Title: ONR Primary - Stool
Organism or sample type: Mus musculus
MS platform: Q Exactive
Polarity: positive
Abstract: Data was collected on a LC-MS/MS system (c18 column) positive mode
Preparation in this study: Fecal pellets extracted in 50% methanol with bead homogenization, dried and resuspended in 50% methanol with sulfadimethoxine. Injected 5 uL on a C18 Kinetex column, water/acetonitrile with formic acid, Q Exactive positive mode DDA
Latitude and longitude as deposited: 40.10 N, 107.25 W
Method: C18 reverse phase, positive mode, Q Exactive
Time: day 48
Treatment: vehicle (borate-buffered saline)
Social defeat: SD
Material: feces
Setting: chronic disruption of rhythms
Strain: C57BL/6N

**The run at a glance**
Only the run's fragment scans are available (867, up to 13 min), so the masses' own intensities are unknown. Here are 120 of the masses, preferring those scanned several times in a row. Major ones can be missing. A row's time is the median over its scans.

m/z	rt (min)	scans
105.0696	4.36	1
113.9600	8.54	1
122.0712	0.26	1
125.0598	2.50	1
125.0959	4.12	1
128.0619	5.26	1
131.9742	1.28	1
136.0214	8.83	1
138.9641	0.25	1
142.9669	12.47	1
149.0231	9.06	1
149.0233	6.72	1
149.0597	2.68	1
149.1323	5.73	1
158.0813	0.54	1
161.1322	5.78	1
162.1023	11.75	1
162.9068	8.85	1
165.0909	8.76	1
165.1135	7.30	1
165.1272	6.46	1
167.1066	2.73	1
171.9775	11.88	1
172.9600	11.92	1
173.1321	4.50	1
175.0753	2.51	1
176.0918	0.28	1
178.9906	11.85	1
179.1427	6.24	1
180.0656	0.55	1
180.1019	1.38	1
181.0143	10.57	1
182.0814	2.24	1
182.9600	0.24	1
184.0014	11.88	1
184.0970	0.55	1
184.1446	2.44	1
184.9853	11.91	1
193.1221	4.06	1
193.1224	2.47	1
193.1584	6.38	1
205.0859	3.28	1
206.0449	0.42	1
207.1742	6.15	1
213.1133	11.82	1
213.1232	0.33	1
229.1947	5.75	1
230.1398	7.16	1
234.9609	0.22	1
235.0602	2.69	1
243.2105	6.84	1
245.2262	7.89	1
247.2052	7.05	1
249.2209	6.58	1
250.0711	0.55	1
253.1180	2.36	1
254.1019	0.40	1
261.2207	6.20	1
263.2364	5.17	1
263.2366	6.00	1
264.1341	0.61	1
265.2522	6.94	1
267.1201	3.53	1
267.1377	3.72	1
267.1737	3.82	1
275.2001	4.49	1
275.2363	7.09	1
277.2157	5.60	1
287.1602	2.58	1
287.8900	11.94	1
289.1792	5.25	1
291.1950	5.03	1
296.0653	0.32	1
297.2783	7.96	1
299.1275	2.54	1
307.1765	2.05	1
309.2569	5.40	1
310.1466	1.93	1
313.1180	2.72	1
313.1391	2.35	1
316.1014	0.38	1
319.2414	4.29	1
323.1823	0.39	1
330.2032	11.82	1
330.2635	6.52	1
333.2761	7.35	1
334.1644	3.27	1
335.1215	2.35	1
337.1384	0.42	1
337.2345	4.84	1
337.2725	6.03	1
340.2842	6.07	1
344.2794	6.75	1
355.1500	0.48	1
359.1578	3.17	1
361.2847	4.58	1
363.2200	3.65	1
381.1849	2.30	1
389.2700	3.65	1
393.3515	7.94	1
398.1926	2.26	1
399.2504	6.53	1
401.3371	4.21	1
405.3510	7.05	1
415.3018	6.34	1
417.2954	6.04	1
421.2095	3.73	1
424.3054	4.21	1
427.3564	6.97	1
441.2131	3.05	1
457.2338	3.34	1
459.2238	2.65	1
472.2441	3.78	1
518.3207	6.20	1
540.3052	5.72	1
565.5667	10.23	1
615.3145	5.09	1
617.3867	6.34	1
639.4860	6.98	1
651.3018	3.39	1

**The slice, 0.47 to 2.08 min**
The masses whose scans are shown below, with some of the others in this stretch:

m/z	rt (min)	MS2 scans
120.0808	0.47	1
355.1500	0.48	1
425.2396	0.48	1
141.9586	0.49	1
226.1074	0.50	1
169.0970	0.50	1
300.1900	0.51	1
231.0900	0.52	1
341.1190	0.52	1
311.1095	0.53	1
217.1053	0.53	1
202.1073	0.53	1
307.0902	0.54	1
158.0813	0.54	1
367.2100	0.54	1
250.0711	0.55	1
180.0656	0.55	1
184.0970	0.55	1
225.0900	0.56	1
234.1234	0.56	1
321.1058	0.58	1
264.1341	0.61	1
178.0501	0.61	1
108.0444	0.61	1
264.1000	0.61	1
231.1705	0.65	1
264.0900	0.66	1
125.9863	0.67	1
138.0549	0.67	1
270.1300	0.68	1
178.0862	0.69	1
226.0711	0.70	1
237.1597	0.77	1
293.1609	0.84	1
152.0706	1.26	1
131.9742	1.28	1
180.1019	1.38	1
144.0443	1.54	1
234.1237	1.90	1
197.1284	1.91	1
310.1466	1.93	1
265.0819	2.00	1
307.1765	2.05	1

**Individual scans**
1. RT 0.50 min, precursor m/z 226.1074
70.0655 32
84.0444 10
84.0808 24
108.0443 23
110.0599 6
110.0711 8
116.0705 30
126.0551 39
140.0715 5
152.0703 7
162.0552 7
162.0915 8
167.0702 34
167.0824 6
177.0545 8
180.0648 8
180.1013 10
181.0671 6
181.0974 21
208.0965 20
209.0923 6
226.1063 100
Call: Likely formula C11H15NO4 ([M+H]+, ion C11H16NO4+).
Assigned peaks: 70.0655 C4H8N+ | 84.0444 C4H6NO+ | 84.0808 C5H10N+ | 108.0443 C6H6NO+ | 110.0599 C6H8NO+ | 116.0705 C5H10NO2+ | 126.0551 C6H8NO2+ | 140.0715 C7H10NO2+ | 152.0703 C8H10NO2+ | 162.0552 C9H8NO2+ | 162.0915 C10H12NO+ | 167.0702 C9H11O3+ | 177.0545 C10H9O3+ | 180.0648 C9H10NO3+ | 180.1013 C10H14NO2+ | 208.0965 C11H14NO3+ | 226.1063 precursor

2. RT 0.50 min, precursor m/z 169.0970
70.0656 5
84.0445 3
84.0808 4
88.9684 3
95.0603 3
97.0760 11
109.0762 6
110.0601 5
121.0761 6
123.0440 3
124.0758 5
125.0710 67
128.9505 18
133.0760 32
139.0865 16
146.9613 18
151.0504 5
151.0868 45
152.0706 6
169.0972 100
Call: Composition C8H13N2O2+; not identified further.
Assigned peaks: 70.0656 C4H8N+ | 84.0445 C4H6NO+ | 84.0808 C5H10N+ | 95.0603 C5H7N2+ | 97.0760 C5H9N2+ | 109.0762 C6H9N2+ | 110.0601 C6H8NO+ | 121.0761 C7H9N2+ | 123.0440 C7H7O2+ | 124.0758 C7H10NO+ | 125.0710 C6H9N2O+ | 133.0760 C8H9N2+ | 139.0865 C7H11N2O+ | 151.0868 C8H11N2O+ | 152.0706 C8H10NO2+ | 169.0972 precursor

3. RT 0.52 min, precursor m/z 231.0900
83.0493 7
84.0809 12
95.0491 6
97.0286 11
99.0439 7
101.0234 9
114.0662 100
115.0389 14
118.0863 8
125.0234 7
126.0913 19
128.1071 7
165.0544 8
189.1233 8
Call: By mass alone: 128.1071 C7H14NO+, 126.0913 C7H12NO+, 118.0863 C5H12NO2+, 114.0662 C4H8N3O+, 99.0439 C5H7O2+, 97.0286 C5H5O2+, 95.0491 C6H7O+, 84.0809 C5H10N+, 83.0493 C5H7O+.

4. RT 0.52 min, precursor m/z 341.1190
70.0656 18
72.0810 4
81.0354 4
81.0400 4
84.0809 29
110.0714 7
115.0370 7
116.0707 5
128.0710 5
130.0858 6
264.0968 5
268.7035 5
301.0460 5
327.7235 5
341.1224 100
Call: By mass alone: 128.0710 C6H10NO2+, 116.0707 C5H10NO2+, 110.0714 C5H8N3+, 84.0809 C5H10N+, 72.0810 C4H10N+, 70.0656 C4H8N+.

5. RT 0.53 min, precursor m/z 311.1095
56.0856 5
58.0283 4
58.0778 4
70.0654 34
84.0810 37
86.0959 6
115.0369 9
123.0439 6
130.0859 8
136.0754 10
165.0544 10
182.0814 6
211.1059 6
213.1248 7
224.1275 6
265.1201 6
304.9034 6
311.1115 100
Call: By mass alone: 123.0439 C7H7O2+, 86.0959 C5H12N+, 84.0810 C5H10N+, 70.0654 C4H8N+, 58.0283 C2H4NO+.

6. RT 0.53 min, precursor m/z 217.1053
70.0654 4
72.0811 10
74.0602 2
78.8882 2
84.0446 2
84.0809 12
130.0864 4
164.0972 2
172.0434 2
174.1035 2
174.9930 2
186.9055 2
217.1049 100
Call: By mass alone: 84.0809 C5H10N+, 84.0446 C4H6NO+, 74.0602 C3H8NO+, 72.0811 C4H10N+, 70.0654 C4H8N+.

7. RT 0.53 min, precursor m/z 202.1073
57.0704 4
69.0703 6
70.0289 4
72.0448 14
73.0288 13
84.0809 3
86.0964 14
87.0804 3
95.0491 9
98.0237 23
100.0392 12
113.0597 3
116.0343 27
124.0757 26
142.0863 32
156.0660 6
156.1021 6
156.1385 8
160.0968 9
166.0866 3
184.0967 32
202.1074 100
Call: pantothenic acid, C9H17NO5, [M+H-H2O]+, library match (level 2). SMILES CC(C)(CO)C(O)C(=O)NCCC(=O)O. (Organic oxygen compounds / Organooxygen compounds).
Assigned peaks: 57.0704 C4H9+ | 69.0703 C5H9+ | 70.0289 C3H4NO+ | 72.0448 C3H6NO+ | 73.0288 C3H5O2+ | 86.0964 C5H12N+ | 87.0804 C5H11O+ | 95.0491 C6H7O+ | 98.0237 C4H4NO2+ | 100.0392 C4H6NO2+ | 113.0597 C6H9O2+ | 116.0343 C4H6NO3+ (*C(=O)NCCC(=O)O) | 124.0757 C7H10NO+ | 142.0863 C7H12NO2+ | 156.1021 C8H14NO2+ | 160.0968 C7H14NO3+ | 166.0866 C9H12NO2+ | 184.0967 C9H14NO3+ | 202.1074 precursor

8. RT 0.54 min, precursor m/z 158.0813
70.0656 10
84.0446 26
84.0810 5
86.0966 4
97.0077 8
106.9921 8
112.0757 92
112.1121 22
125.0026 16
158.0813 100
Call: Composition C7H12NO3+; not identified further. Class: Carboxylic acids and derivatives.
Structure candidates, most likely first: 2-(ethylamino)pentanedioic acid, CCNC(CCC(=O)O)C(=O)O as [M+H-H2O]+ 10% | 1-ethyl-5-oxopyrrolidine-2-carboxylic acid, CCN1C(=O)CCC1C(=O)O as [M+H]+ 6% | none of these 84%
Assigned peaks: 70.0656 C4H8N+ | 84.0446 C4H6NO+ | 84.0810 C5H10N+ | 86.0966 C5H12N+ | 112.0757 C6H10NO+ | 158.0813 precursor

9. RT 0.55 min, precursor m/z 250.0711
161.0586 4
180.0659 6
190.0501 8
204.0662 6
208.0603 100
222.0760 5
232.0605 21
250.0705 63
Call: Likely formula C12H11NO5 ([M+H]+, ion C12H12NO5+).
Assigned peaks: 180.0659 C9H10NO3+ | 190.0501 C10H8NO3+ | 204.0662 C11H10NO3+ | 208.0603 C10H10NO4+ | 222.0760 C11H12NO4+ | 232.0605 C12H10NO4+ | 250.0705 precursor

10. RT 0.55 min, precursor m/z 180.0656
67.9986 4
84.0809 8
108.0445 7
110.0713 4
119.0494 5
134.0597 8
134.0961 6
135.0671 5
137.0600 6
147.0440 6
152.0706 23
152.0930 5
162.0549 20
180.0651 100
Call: Composition C9H10NO3+; not identified further.
Assigned peaks: 108.0445 C6H6NO+ | 119.0494 C8H7O+ | 134.0597 C8H8NO+ | 135.0671 C8H9NO+• | 137.0600 C8H9O2+ | 152.0706 C8H10NO2+ | 162.0549 C9H8NO2+ | 180.0651 precursor

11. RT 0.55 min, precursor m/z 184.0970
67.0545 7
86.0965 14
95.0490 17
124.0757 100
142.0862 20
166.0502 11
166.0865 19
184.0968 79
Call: Elutes with scan 7, and together they fit one molecule, C9H17NO5, as [M+H-H2O]+ there and [M+H-2H2O]+ here. So this ion is probably C9H14NO3+.
Assigned peaks: 67.0545 C5H7+ | 86.0965 C5H12N+ | 95.0490 C6H7O+ | 124.0757 C7H10NO+ | 142.0862 C7H12NO2+ | 166.0865 C9H12NO2+ | 184.0968 precursor

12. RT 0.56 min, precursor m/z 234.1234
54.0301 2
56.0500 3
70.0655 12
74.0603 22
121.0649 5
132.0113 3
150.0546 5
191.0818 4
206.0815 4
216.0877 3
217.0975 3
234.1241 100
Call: Likely formula C12H15N3O2 ([M+H]+, ion C12H16N3O2+).
Assigned peaks: 56.0500 C3H6N+ | 70.0655 C4H8N+ | 74.0603 C3H8NO+ | 121.0649 C8H9O+ | 150.0546 C8H8NO2+ | 191.0818 C10H11N2O2+ | 217.0975 C12H13N2O2+ | 234.1241 precursor

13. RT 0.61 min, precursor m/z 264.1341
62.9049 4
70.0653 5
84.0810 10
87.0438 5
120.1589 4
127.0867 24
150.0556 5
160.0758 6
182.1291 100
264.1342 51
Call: Ion formula probably C13H18N3O3+. This ion alone may not settle the call.
Assigned peaks: 70.0653 C4H8N+ | 84.0810 C5H10N+ | 87.0438 C4H7O2+ | 127.0867 C6H11N2O+ | 150.0556 C8H8NO2+ | 160.0758 C10H10NO+ | 182.1291 C9H16N3O+ | 264.1342 precursor

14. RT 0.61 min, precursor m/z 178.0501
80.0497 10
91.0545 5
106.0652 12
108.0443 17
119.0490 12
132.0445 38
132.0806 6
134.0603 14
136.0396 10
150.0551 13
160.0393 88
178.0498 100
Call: Composition C9H8NO3+; not identified further.
Assigned peaks: 80.0497 C5H6N+ | 91.0545 C7H7+ | 106.0652 C7H8N+ | 108.0443 C6H6NO+ | 119.0490 C8H7O+ | 132.0445 C8H6NO+ | 134.0603 C8H8NO+ | 136.0396 C7H6NO2+ | 150.0551 C8H8NO2+ | 160.0393 C9H6NO2+ | 178.0498 precursor

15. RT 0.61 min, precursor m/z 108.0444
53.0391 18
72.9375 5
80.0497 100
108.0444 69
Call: Composition C6H6NO+; not identified further.
Assigned peaks: 53.0391 C4H5+ | 80.0497 C5H6N+ | 108.0444 precursor

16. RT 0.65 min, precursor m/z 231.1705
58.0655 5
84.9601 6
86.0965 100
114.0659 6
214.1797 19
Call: Likely formula C11H22N2O3 ([M+H]+, ion C11H23N2O3+). Class: Carboxylic acids and derivatives.
Assigned peaks: 58.0655 C3H8N+ | 86.0965 C5H12N+

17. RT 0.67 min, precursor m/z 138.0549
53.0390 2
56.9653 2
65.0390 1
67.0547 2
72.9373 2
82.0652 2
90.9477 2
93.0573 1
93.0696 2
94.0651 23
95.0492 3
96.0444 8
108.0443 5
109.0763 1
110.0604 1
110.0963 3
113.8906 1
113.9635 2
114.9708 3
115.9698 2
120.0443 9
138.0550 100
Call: Composition C7H8NO2+; not identified further.
Assigned peaks: 53.0390 C4H5+ | 65.0390 C5H5+ | 67.0547 C5H7+ | 82.0652 C5H8N+ | 94.0651 C6H8N+ | 95.0492 C6H7O+ | 96.0444 C5H6NO+ | 108.0443 C6H6NO+ | 110.0604 C6H8NO+ | 120.0443 C7H6NO+ | 138.0550 precursor

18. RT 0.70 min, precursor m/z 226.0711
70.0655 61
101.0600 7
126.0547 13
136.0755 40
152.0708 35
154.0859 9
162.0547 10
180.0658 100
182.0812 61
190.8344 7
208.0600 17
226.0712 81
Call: Likely formula C10H11NO5 ([M+H]+, ion C10H12NO5+).
Assigned peaks: 70.0655 C4H8N+ | 101.0600 C5H9O2+ | 126.0547 C6H8NO2+ | 136.0755 C8H10NO+ | 152.0708 C8H10NO2+ | 154.0859 C8H12NO2+ | 162.0547 C9H8NO2+ | 180.0658 C9H10NO3+ | 182.0812 C9H12NO3+ | 208.0600 C10H10NO4+ | 226.0712 precursor

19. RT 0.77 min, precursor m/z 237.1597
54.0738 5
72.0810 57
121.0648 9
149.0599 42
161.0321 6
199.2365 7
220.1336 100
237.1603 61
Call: Likely formula C13H20N2O2 ([M+H]+, ion C13H21N2O2+). Class: Benzene and substituted derivatives.
Structure candidates for C13H20N2O2 [M+H]+, most likely first: N-(4-aminobutyl)-3-(2-hydroxyphenyl)propanamide, NCCCCNC(=O)CCc1ccccc1O 10% | N-(4-aminobutyl)-3-(4-hydroxyphenyl)propanimidic acid, NCCCCNC(=O)CCc1ccc(O)cc1 8% | NCCCCNC(=O)CCc1cccc(O)c1 (in silico) 3% | none of these 79%
Assigned peaks: 72.0810 C4H10N+ | 121.0648 C8H9O+ | 149.0599 C9H9O2+ | 220.1336 C13H18NO2+ | 237.1603 precursor

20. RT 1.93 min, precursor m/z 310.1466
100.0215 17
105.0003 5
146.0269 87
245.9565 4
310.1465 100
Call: Likely formula C16H23NO3S ([M+H]+, ion C16H24NO3S+).
Structure candidates for C16H23NO3S [M+H]+, most likely first: CCC(C)(C)c1ccc(OCC2NC(C(=O)O)CS2)cc1 16% | Cc1ccc(C(C)(C)C)c(OCC2NC(C(=O)O)CS2)c1 4% | none of these 80%
Assigned peaks: 100.0215 C4H6NS+ | 105.0003 C3H5O2S+ | 146.0269 C5H8NO2S+ | 310.1465 precursor

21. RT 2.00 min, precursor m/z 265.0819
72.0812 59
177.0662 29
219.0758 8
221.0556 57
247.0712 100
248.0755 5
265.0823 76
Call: Ion formula probably C12H13N2O5+.
Assigned peaks: 177.0662 C9H9N2O2+ | 219.0758 C11H11N2O3+ | 221.0556 C10H9N2O4+ | 247.0712 C12H11N2O4+ | 265.0823 precursor

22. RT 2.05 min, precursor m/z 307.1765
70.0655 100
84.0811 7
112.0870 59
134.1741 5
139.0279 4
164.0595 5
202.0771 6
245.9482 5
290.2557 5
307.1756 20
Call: Ion formula probably C15H23N4O3+. A better scan would help confirm this.
Assigned peaks: 70.0655 C4H8N+ | 84.0811 C5H10N+ | 112.0870 C5H10N3+ | 307.1756 precursor

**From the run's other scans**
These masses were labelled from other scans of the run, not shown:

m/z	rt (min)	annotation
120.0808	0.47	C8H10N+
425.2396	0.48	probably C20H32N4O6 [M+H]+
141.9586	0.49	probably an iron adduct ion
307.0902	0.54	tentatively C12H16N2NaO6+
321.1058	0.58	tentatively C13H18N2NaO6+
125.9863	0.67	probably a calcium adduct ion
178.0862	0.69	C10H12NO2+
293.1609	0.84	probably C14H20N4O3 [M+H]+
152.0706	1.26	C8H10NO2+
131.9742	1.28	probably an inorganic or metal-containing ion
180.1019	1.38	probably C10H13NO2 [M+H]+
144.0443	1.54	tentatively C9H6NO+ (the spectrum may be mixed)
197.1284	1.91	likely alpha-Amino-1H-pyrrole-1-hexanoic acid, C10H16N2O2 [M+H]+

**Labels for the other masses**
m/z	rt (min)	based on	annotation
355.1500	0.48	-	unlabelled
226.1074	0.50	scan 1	probably C11H15NO4 [M+H]+
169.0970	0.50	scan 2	C8H13N2O2+
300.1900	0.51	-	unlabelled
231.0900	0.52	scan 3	unlabelled
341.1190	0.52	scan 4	unlabelled
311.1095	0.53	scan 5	unlabelled
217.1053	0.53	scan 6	unlabelled
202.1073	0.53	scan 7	putatively pantothenic acid, C9H17NO5 [M+H-H2O]+
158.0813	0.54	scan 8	C7H12NO3+
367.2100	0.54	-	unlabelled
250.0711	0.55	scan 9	probably C12H11NO5 [M+H]+
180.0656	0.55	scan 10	C9H10NO3+
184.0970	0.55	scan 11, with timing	probably [M+H-2H2O]+ of the molecule that gives 202.1073 (putatively pantothenic acid)
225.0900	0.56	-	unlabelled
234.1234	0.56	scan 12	probably C12H15N3O2 [M+H]+
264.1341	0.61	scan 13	tentatively C13H18N3O3+
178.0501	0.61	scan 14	C9H8NO3+
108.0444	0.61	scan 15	C6H6NO+
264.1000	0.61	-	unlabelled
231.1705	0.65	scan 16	probably C11H22N2O3 [M+H]+
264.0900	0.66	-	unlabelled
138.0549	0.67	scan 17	C7H8NO2+
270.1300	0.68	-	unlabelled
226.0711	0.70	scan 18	probably C10H11NO5 [M+H]+
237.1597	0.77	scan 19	probably C13H20N2O2 [M+H]+
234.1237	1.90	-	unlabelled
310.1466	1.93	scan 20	probably C16H23NO3S [M+H]+
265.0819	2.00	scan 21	tentatively C12H13N2O5+
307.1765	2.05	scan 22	tentatively C15H23N4O3+

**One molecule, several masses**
- At 0.53 min, 2 masses probably come from one molecule, putatively pantothenic acid (C9H17NO5): 202.1073 [M+H-H2O]+ and 184.0970 [M+H-2H2O]+.